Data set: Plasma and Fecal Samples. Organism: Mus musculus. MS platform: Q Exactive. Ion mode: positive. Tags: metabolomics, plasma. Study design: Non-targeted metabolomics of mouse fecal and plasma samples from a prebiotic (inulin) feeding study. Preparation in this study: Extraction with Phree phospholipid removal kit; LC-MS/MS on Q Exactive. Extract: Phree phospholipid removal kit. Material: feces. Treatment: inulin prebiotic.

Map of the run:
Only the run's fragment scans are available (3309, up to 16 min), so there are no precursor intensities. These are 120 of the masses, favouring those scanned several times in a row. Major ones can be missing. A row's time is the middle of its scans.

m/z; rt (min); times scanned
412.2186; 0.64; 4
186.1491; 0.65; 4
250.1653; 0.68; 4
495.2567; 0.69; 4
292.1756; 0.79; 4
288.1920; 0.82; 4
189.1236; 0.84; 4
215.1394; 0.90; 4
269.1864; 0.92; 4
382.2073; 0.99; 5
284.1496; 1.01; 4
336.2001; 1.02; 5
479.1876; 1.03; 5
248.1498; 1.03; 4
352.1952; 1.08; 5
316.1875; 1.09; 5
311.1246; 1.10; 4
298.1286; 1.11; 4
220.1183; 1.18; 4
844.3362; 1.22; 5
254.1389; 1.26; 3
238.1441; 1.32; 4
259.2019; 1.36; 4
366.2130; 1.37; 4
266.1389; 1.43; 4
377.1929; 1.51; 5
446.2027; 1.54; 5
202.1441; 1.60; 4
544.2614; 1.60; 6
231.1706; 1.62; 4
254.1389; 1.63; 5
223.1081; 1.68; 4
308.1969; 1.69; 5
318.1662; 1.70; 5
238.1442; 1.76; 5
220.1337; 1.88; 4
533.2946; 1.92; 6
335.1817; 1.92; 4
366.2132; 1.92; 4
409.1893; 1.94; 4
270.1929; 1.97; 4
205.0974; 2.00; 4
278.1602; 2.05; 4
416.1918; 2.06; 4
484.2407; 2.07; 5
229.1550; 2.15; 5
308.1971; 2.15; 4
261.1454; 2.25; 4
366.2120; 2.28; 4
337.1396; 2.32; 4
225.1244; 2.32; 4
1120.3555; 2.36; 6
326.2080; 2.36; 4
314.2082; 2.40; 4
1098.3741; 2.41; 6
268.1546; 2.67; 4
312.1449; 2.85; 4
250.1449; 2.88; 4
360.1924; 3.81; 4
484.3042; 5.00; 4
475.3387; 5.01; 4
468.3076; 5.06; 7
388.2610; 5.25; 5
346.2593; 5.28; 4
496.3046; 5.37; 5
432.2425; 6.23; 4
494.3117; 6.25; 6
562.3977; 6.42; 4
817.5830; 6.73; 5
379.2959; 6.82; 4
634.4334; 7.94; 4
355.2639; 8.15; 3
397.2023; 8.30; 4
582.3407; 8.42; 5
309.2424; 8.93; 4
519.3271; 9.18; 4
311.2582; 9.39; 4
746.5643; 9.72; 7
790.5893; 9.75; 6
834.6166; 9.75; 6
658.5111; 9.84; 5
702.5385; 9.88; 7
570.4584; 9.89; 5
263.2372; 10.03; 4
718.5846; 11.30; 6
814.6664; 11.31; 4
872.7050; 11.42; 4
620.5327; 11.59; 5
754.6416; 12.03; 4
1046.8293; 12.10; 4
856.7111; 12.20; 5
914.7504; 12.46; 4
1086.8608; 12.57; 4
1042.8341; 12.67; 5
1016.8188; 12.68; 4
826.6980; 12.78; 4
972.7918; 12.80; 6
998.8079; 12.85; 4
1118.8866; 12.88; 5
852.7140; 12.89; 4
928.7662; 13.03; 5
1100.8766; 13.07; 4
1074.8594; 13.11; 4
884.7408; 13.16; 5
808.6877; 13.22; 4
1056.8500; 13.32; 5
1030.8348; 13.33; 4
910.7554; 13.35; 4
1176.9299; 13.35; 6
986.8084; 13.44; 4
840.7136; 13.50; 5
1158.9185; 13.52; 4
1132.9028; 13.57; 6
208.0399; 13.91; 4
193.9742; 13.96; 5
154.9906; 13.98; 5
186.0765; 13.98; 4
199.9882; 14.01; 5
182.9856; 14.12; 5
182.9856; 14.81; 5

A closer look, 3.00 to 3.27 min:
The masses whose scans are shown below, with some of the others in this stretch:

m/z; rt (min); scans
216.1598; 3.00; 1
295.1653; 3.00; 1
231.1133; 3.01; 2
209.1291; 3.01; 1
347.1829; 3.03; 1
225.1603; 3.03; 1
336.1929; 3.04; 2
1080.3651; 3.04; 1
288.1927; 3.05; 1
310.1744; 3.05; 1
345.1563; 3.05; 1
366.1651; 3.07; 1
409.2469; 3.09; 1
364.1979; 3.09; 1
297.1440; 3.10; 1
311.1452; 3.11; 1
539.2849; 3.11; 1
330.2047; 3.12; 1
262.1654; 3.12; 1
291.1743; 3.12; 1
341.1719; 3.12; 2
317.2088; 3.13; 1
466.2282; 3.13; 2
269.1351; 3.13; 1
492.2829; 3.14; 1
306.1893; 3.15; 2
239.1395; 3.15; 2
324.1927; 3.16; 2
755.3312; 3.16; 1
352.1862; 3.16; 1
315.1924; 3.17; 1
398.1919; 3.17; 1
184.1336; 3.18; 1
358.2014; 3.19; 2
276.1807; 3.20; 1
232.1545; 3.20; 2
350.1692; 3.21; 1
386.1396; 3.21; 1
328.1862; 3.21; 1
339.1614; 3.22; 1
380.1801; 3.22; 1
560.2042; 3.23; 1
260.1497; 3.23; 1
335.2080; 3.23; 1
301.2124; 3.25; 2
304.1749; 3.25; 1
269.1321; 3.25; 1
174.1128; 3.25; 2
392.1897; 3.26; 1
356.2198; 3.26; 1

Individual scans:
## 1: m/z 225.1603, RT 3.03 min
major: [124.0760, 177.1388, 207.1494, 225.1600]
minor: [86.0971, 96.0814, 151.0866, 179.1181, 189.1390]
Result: Composition C12H21N2O2+; not identified further. (p = 0.98).
Peak formulas, by exact mass: m/z 124.0760 C7H10NO+; m/z 177.1388 C11H17N2+; m/z 207.1494 C12H19N2O+; m/z 225.1600 C12H21N2O2+ (precursor)

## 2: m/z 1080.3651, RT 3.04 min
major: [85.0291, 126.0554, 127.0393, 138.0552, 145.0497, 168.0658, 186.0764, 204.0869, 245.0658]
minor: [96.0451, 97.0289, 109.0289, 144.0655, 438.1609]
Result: Small ions: 168.0658 C8H10NO3+, 144.0655 C6H10NO3+, 138.0552 C7H8NO2+, 127.0393 C6H7O3+, 126.0554 C6H8NO2+, 109.0289 C6H5O2+, 97.0289 C5H5O2+, 96.0451 C5H6NO+, 85.0291 C4H5O2+.

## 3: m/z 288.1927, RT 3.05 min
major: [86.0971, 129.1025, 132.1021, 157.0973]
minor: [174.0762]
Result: Ion C13H26N3O4+, likely [M+H]+ of C13H25N3O4; structure open. (p = 0.98).
Peak formulas, by exact mass: m/z 86.0971 C5H12N+; m/z 129.1025 C6H13N2O+; m/z 132.1021 C6H14NO2+; m/z 157.0973 C7H13N2O2+; m/z 174.0762 C7H12NO4+
Possible structures for C13H25N3O4 [M+H]+ (probability): Gly-Val-Leu, CC(C)CC(NC(=O)C(NC(=O)CN)C(C)C)C(=O)O (32%); Gly-Val-Ile, CCC(C)C(NC(=O)C(NC(=O)CN)C(C)C)C(=O)O (7%); not listed (61%)

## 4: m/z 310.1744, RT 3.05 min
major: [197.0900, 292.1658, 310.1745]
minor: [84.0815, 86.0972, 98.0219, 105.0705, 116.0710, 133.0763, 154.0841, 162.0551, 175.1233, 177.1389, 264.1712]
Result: Appears at about the same time as scan 3, and the two masses fit one molecule, C13H25N3O4, as [M+H]+ there and [M+Na]+ here. The ion is then C13H25N3NaO4+.
Peak formulas, by exact mass: m/z 84.0815 C5H10N+; m/z 86.0972 C5H12N+; m/z 98.0219 C2H5NNaO2+; m/z 105.0705 C8H9+; m/z 116.0710 C5H10NO2+; m/z 133.0763 C8H9N2+; m/z 154.0841 C6H13NNaO2+; m/z 162.0551 C9H8NO2+; m/z 175.1233 C11H15N2+; m/z 177.1389 C11H17N2+; m/z 197.0900 C7H14N2NaO3+; m/z 310.1745 C13H25N3NaO4+ (precursor)

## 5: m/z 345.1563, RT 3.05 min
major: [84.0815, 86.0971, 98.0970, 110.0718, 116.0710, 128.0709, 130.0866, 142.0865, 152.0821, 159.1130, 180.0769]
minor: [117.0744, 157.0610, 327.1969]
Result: [M+H]+ of C17H20N4O4; probably CC(=O)NC(Cc1cnc[nH]1)C(=O)NC(Cc1ccccc1)C(=O)O or a near isomer. (p = 0.74).
Peak formulas, by exact mass: m/z 84.0815 C5H10N+; m/z 86.0971 C5H12N+; m/z 98.0970 C6H12N+; m/z 110.0718 C5H8N3+; m/z 116.0710 C5H10NO2+; m/z 128.0709 C6H10NO2+; m/z 130.0866 C6H12NO2+; m/z 142.0865 C7H12NO2+; m/z 152.0821 C7H10N3O+; m/z 157.0610 C6H9N2O3+; m/z 159.1130 C7H15N2O2+; m/z 180.0769 C8H10N3O2+

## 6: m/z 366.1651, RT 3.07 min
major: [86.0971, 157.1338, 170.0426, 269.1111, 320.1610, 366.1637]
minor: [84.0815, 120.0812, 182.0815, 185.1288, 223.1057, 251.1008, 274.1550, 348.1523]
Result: Losses from the precursor: CH2O2 to 320.1610. Small ions: 157.1338 C8H17N2O+, 120.0812 C8H10N+, 86.0971 C5H12N+, 84.0815 C5H10N+.

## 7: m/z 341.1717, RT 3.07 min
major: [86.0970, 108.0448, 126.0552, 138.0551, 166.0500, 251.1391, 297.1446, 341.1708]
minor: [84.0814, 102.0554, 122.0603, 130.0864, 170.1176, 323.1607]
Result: Reads as metal adduct ion. (p = 0.56)

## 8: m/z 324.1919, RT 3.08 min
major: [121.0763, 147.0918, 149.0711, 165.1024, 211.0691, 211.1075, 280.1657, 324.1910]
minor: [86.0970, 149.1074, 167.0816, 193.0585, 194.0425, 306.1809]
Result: Ion C16H26N3O4+, likely [M+H]+ of C16H25N3O4; structure open. (p = 0.79).
Peak formulas, by exact mass: m/z 86.0970 C5H12N+; m/z 121.0763 C7H9N2+; m/z 147.0918 C9H11N2+; m/z 149.0711 C8H9N2O+; m/z 149.1074 C9H13N2+; m/z 165.1024 C9H13N2O+; m/z 167.0816 C8H11N2O2+; m/z 211.1075 C10H15N2O3+; m/z 280.1657 C14H22N3O3+; m/z 306.1809 C16H24N3O3+; m/z 324.1910 C16H26N3O4+ (precursor)

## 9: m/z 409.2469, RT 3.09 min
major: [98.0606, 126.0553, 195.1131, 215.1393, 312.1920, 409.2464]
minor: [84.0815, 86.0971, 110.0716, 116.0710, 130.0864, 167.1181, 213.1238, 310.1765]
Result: Small ions: 126.0553 C6H8NO2+, 98.0606 C5H8NO+, 86.0971 C5H12N+, 84.0815 C5H10N+.

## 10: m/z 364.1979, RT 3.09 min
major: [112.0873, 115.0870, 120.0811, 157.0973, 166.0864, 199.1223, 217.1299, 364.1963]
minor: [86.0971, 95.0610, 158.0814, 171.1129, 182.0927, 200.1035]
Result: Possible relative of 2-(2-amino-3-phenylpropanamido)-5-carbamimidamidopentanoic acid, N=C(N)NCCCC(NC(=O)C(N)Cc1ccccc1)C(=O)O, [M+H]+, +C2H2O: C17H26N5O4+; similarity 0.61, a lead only. Tentative formulas, best first: C17H26N5O4+ 0.26. Small ions: 158.0814 C7H12NO3+, 120.0811 C8H10N+, 115.0870 C5H11N2O+, 112.0873 C5H10N3+, 95.0610 C5H7N2+, 86.0971 C5H12N+.

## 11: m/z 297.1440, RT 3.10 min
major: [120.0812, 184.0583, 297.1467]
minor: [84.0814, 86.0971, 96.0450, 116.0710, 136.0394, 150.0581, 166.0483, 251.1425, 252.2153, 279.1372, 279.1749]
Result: Ion formula probably C14H21N2O5+. The call may need more than this one scan.

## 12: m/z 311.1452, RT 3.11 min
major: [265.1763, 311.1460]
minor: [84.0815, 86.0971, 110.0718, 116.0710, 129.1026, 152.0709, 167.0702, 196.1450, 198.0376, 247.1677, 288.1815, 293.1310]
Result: Small ions: 129.1026 C6H13N2O+, 116.0710 C5H10NO2+, 86.0971 C5H12N+, 84.0815 C5H10N+.

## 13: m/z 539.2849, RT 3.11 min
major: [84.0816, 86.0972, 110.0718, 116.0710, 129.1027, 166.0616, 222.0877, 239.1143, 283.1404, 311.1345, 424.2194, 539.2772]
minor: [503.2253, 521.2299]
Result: Ion formula probably C24H39N6O8+. (p = 0.59).
Peak formulas, by exact mass: m/z 84.0816 C5H10N+; m/z 86.0972 C5H12N+; m/z 110.0718 C5H8N3+; m/z 116.0710 C5H10NO2+; m/z 129.1027 C6H13N2O+; m/z 166.0616 C7H8N3O2+; m/z 222.0877 C10H12N3O3+; m/z 239.1143 C10H15N4O3+; m/z 311.1345 C13H19N4O5+; m/z 424.2194 C19H30N5O6+

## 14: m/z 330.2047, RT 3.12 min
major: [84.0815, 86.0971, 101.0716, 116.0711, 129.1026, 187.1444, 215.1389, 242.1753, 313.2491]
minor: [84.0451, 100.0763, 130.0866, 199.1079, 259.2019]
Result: Small ions: 130.0866 C6H12NO2+, 129.1026 C6H13N2O+, 116.0711 C5H10NO2+, 101.0716 C4H9N2O+, 100.0763 C5H10NO+, 86.0971 C5H12N+, 84.0815 C5H10N+, 84.0451 C4H6NO+.

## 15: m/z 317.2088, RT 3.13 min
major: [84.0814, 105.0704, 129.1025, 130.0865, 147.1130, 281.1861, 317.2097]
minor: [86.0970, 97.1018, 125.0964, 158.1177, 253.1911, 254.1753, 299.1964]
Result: Tentative formulas, best first: C16H25N6O+ 0.11. Small ions: 147.1130 C6H15N2O2+, 130.0865 C6H12NO2+, 129.1025 C6H13N2O+, 125.0964 C8H13O+, 105.0704 C8H9+, 97.1018 C7H13+, 86.0970 C5H12N+, 84.0814 C5H10N+.

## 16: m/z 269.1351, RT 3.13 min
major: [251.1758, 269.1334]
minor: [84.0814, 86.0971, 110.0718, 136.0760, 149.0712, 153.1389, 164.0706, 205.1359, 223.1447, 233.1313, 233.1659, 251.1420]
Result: No annotation.

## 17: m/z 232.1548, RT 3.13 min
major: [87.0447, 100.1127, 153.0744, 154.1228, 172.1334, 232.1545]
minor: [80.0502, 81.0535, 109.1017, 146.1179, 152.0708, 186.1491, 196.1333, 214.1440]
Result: Composition C11H22NO4+; not identified further. (p = 0.99).
Peak formulas, by exact mass: m/z 80.0502 C5H6N+; m/z 87.0447 C4H7O2+; m/z 100.1127 C6H14N+; m/z 109.1017 C8H13+; m/z 146.1179 C7H16NO2+; m/z 152.0708 C8H10NO2+; m/z 154.1228 C9H16NO+; m/z 172.1334 C9H18NO2+; m/z 186.1491 C10H20NO2+; m/z 196.1333 C11H18NO2+; m/z 214.1440 C11H20NO3+; m/z 232.1545 C11H22NO4+ (precursor)

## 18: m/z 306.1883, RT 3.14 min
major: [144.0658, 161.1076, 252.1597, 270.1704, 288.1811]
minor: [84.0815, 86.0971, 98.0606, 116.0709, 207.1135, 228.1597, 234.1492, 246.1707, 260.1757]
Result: Small ions: 86.0971 C5H12N+, 84.0815 C5H10N+.

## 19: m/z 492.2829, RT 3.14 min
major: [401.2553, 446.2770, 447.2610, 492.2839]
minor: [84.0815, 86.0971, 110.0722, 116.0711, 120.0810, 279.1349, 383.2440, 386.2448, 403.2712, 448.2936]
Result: Ion formula probably C24H38N5O6+. (p = 0.75).
Peak formulas, by exact mass: m/z 84.0815 C5H10N+; m/z 86.0971 C5H12N+; m/z 110.0722 C5H8N3+; m/z 116.0711 C5H10NO2+; m/z 120.0810 C8H10N+; m/z 279.1349 C14H19N2O4+; m/z 386.2448 C22H32N3O3+; m/z 401.2553 C22H33N4O3+; m/z 403.2712 C22H35N4O3+; m/z 446.2770 C23H36N5O4+; m/z 447.2610 C23H35N4O5+; m/z 448.2936 C23H38N5O4+; m/z 492.2839 C24H38N5O6+ (precursor)
Possible structures for C24H37N5O6 [M+H]+ (probability): O=COCN1CCCN2CCN(CC(=O)O)CCCN(CC1)CC(Cc1ccc([N+](=O)[O-])cc1)C2 (34%); not listed (66%)

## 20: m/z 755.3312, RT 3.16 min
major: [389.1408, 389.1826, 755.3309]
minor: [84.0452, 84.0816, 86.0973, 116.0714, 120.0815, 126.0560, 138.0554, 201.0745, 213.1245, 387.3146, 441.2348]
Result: Small ions: 138.0554 C7H8NO2+, 126.0560 C6H8NO2+, 120.0815 C8H10N+, 116.0714 C5H10NO2+, 86.0973 C5H12N+, 84.0816 C5H10N+, 84.0452 C4H6NO+.

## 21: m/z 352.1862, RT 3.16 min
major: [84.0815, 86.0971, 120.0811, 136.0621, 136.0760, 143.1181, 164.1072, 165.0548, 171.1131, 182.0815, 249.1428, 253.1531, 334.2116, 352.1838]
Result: [M+H]+ of C17H25N3O5; a weak lead is Gly-Leu-Tyr, CC(C)CC(NC(=O)CN)C(=O)NC(Cc1ccc(O)cc1)C(=O)O or something close to it. (p = 0.50).
Peak formulas, by exact mass: m/z 84.0815 C5H10N+; m/z 86.0971 C5H12N+; m/z 120.0811 C8H10N+; m/z 136.0760 C8H10NO+; m/z 143.1181 C7H15N2O+; m/z 164.1072 C10H14NO+; m/z 165.0548 C9H9O3+; m/z 171.1131 C8H15N2O2+; m/z 182.0815 C9H12NO3+; m/z 352.1838 C17H26N3O5+ (precursor)
Possible structures for C17H25N3O5 [M+H]+ (probability): Gly-Leu-Tyr, CC(C)CC(NC(=O)CN)C(=O)NC(Cc1ccc(O)cc1)C(=O)O (15%); Gly-Ile-Tyr, CCC(C)C(NC(=O)CN)C(=O)NC(Cc1ccc(O)cc1)C(=O)O (11%); not listed (74%)

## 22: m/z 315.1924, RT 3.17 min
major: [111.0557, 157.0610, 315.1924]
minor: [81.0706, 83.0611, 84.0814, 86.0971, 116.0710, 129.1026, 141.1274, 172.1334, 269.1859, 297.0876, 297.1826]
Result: Ion formula probably C15H27N2O5+. This scan alone may not settle the call. (p = 0.65).
Peak formulas, by exact mass: m/z 84.0814 C5H10N+; m/z 86.0971 C5H12N+; m/z 111.0557 C5H7N2O+; m/z 116.0710 C5H10NO2+; m/z 157.0610 C6H9N2O3+; m/z 172.1334 C9H18NO2+; m/z 269.1859 C14H25N2O3+; m/z 297.1826 C15H25N2O4+; m/z 315.1924 C15H27N2O5+ (precursor)

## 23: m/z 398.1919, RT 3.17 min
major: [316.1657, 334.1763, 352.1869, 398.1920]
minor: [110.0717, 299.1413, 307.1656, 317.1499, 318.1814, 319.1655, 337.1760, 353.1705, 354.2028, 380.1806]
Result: Ion formula probably C18H28N3O7+. (p = 0.64).
Peak formulas, by exact mass: m/z 110.0717 C5H8N3+; m/z 316.1657 C17H22N3O3+; m/z 317.1499 C17H21N2O4+; m/z 319.1655 C17H23N2O4+; m/z 334.1763 C17H24N3O4+; m/z 337.1760 C17H25N2O5+; m/z 352.1869 C17H26N3O5+; m/z 398.1920 C18H28N3O7+ (precursor)

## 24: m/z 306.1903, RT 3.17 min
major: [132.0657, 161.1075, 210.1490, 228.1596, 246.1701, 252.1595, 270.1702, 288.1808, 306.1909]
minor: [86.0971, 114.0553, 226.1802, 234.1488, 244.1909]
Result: Ion C14H28NO6+, likely [M+H]+ of C14H27NO6; structure open. (p = 0.96).
Peak formulas, by exact mass: m/z 86.0971 C5H12N+; m/z 114.0553 C5H8NO2+; m/z 132.0657 C5H10NO3+; m/z 210.1490 C12H20NO2+; m/z 226.1802 C13H24NO2+; m/z 228.1596 C12H22NO3+; m/z 234.1488 C14H20NO2+; m/z 244.1909 C13H26NO3+; m/z 246.1701 C12H24NO4+; m/z 252.1595 C14H22NO3+; m/z 270.1702 C14H24NO4+; m/z 288.1808 C14H26NO5+; m/z 306.1909 C14H28NO6+ (precursor)

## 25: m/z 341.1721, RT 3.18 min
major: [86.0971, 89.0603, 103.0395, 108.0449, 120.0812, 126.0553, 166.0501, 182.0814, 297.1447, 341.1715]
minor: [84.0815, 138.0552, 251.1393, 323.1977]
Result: Composition C16H25N2O6+; not identified further. (p = 0.96).
Peak formulas, by exact mass: m/z 84.0815 C5H10N+; m/z 86.0971 C5H12N+; m/z 89.0603 C4H9O2+; m/z 103.0395 C4H7O3+; m/z 108.0449 C6H6NO+; m/z 120.0812 C8H10N+; m/z 126.0553 C6H8NO2+; m/z 138.0552 C7H8NO2+; m/z 166.0501 C8H8NO3+; m/z 182.0814 C9H12NO3+; m/z 251.1393 C13H19N2O3+; m/z 297.1447 C14H21N2O5+; m/z 341.1715 C16H25N2O6+ (precursor)

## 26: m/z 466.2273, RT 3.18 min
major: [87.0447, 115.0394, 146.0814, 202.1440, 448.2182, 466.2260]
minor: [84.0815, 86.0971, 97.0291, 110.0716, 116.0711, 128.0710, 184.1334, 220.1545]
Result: C20H36NO11+ fits the precursor's mass; [M+H]+ of C20H35NO11. Structure not assigned.
Peak formulas, by exact mass: m/z 84.0815 C5H10N+; m/z 86.0971 C5H12N+; m/z 87.0447 C4H7O2+; m/z 115.0394 C5H7O3+; m/z 116.0711 C5H10NO2+; m/z 146.0814 C6H12NO3+; m/z 184.1334 C10H18NO2+; m/z 202.1440 C10H20NO3+; m/z 220.1545 C10H22NO4+; m/z 448.2182 C20H34NO10+; m/z 466.2260 C20H36NO11+ (precursor)

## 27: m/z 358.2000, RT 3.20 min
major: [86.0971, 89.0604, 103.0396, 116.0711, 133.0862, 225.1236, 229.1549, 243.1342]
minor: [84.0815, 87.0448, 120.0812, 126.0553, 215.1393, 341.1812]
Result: Ion C16H28N3O6+, likely [M+H]+ of C16H27N3O6; structure open. (p = 0.75).
Peak formulas, by exact mass: m/z 84.0815 C5H10N+; m/z 86.0971 C5H12N+; m/z 87.0448 C4H7O2+; m/z 89.0604 C4H9O2+; m/z 103.0396 C4H7O3+; m/z 116.0711 C5H10NO2+; m/z 120.0812 C8H10N+; m/z 126.0553 C6H8NO2+; m/z 133.0862 C6H13O3+; m/z 215.1393 C10H19N2O3+; m/z 225.1236 C11H17N2O3+; m/z 229.1549 C11H21N2O3+; m/z 243.1342 C11H19N2O4+

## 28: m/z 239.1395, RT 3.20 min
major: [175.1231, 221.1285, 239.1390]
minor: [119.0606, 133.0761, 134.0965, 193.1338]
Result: Ion C12H19N2O3+, likely [M+H]+ of C12H18N2O3; structure open. (p = 0.83).
Peak formulas, by exact mass: m/z 175.1231 C11H15N2+; m/z 193.1338 C11H17N2O+; m/z 221.1285 C12H17N2O2+; m/z 239.1390 C12H19N2O3+ (precursor)

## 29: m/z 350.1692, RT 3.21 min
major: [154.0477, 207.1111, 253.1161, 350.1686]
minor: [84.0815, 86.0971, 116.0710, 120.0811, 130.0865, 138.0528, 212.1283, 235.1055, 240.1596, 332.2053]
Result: Small ions: 120.0811 C8H10N+, 116.0710 C5H10NO2+, 86.0971 C5H12N+, 84.0815 C5H10N+.

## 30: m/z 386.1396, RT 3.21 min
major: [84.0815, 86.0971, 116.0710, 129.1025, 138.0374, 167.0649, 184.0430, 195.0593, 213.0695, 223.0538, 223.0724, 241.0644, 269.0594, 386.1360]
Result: Small ions: 129.1025 C6H13N2O+, 116.0710 C5H10NO2+, 86.0971 C5H12N+, 84.0815 C5H10N+.

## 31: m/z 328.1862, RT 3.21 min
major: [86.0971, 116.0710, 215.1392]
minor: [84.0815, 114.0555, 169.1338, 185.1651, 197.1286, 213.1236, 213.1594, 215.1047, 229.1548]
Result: Tentative formulas, best first: C15H26N3O5+ 0.23. Small ions: 116.0710 C5H10NO2+, 86.0971 C5H12N+.

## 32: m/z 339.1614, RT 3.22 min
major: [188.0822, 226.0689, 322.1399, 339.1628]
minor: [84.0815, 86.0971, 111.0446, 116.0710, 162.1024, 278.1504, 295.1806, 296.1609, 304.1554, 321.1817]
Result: Small ions: 162.1024 C9H12N3+, 86.0971 C5H12N+, 84.0815 C5H10N+.

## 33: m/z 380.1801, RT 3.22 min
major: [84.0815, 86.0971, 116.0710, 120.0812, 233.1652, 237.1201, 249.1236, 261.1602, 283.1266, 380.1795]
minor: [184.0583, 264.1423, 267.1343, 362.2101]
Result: Ion C16H27N3NaO6+, likely [M+Na]+ of C16H27N3O6; structure open. This ion alone may not settle the call. (p = 0.70).
Peak formulas, by exact mass: m/z 84.0815 C5H10N+; m/z 86.0971 C5H12N+; m/z 116.0710 C5H10NO2+; m/z 120.0812 C8H10N+; m/z 184.0583 C6H11NNaO4+; m/z 233.1652 C14H21N2O+; m/z 249.1236 C13H17N2O3+; m/z 261.1602 C15H21N2O2+; m/z 267.1343 C13H19N2O4+; m/z 283.1266 C11H20N2NaO5+; m/z 380.1795 C16H27N3NaO6+ (precursor)

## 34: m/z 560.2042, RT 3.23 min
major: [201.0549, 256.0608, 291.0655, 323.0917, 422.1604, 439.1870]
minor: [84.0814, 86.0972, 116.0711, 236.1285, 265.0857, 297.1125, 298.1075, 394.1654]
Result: Small ions: 116.0711 C5H10NO2+, 86.0972 C5H12N+.

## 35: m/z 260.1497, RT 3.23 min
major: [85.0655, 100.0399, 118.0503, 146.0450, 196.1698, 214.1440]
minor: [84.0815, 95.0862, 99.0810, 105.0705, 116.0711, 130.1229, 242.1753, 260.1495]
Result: Ion C12H22NO5+, likely [M+H]+ of C12H21NO5; structure open. (p = 0.95).
Peak formulas, by exact mass: m/z 84.0815 C5H10N+; m/z 85.0655 C5H9O+; m/z 99.0810 C6H11O+; m/z 100.0399 C4H6NO2+; m/z 116.0711 C5H10NO2+; m/z 118.0503 C4H8NO3+; m/z 130.1229 C7H16NO+; m/z 146.0450 C5H8NO4+; m/z 214.1440 C11H20NO3+; m/z 260.1495 C12H22NO5+ (precursor)
Possible structures for C12H21NO5 [M+H]+ (probability): CCCCCC(=O)CC(NC(C)C(=O)O)C(=O)O (in silico) (20%); not listed (80%)

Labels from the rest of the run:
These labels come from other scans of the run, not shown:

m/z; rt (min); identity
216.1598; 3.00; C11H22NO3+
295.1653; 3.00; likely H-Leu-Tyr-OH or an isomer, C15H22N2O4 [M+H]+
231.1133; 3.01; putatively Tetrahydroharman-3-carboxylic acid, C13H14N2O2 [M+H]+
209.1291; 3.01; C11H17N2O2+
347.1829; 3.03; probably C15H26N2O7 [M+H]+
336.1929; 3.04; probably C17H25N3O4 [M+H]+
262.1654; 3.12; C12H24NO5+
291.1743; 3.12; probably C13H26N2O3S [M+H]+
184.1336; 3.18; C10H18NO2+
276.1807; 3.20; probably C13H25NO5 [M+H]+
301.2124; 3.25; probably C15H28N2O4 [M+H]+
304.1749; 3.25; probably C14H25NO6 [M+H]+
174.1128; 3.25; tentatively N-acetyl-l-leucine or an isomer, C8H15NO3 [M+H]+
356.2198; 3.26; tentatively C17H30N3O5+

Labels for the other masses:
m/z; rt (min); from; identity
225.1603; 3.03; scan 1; C12H21N2O2+
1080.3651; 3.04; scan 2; not assigned
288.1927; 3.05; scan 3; probably C13H25N3O4 [M+H]+
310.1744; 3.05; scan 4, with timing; probably [M+Na]+ of the molecule that gives 288.1927 (C13H25N3O4)
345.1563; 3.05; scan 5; likely CC(=O)NC(Cc1cnc[nH]1)C(=O)NC(Cc1ccccc1)C(=O)O or an isomer, C17H20N4O4 [M+H]+
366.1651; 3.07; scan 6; not assigned
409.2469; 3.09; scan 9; not assigned
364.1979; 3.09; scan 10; not assigned
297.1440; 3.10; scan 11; tentatively C14H21N2O5+
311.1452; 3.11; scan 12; not assigned
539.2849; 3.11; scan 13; tentatively C24H39N6O8+
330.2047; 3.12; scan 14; not assigned
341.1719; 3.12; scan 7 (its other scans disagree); probably a metal adduct ion
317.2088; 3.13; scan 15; not assigned
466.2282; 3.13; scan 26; probably C20H35NO11 [M+H]+
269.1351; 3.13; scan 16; not assigned
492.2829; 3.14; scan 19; tentatively C24H38N5O6+
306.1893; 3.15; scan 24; probably C14H27NO6 [M+H]+
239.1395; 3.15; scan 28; probably C12H18N2O3 [M+H]+
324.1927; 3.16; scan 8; probably C16H25N3O4 [M+H]+
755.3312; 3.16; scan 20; not assigned
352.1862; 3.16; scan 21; tentatively Gly-Leu-Tyr or an isomer, C17H25N3O5 [M+H]+
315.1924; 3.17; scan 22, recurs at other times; tentatively C15H27N2O5+ (perhaps background, or a peak's tail)
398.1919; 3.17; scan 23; tentatively C18H28N3O7+
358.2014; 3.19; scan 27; probably C16H27N3O6 [M+H]+
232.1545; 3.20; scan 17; C11H22NO4+
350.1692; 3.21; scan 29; not assigned
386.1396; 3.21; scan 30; not assigned
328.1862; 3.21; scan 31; not assigned
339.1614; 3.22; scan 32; not assigned
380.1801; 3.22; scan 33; probably C16H27N3O6 [M+Na]+
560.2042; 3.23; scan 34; not assigned
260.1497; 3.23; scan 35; probably C12H21NO5 [M+H]+
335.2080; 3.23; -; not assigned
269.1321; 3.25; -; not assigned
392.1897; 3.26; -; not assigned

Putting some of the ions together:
- At 3.05 min, 2 masses probably come from one molecule, C13H25N3O4: 288.1927 [M+H]+ and 310.1744 [M+Na]+.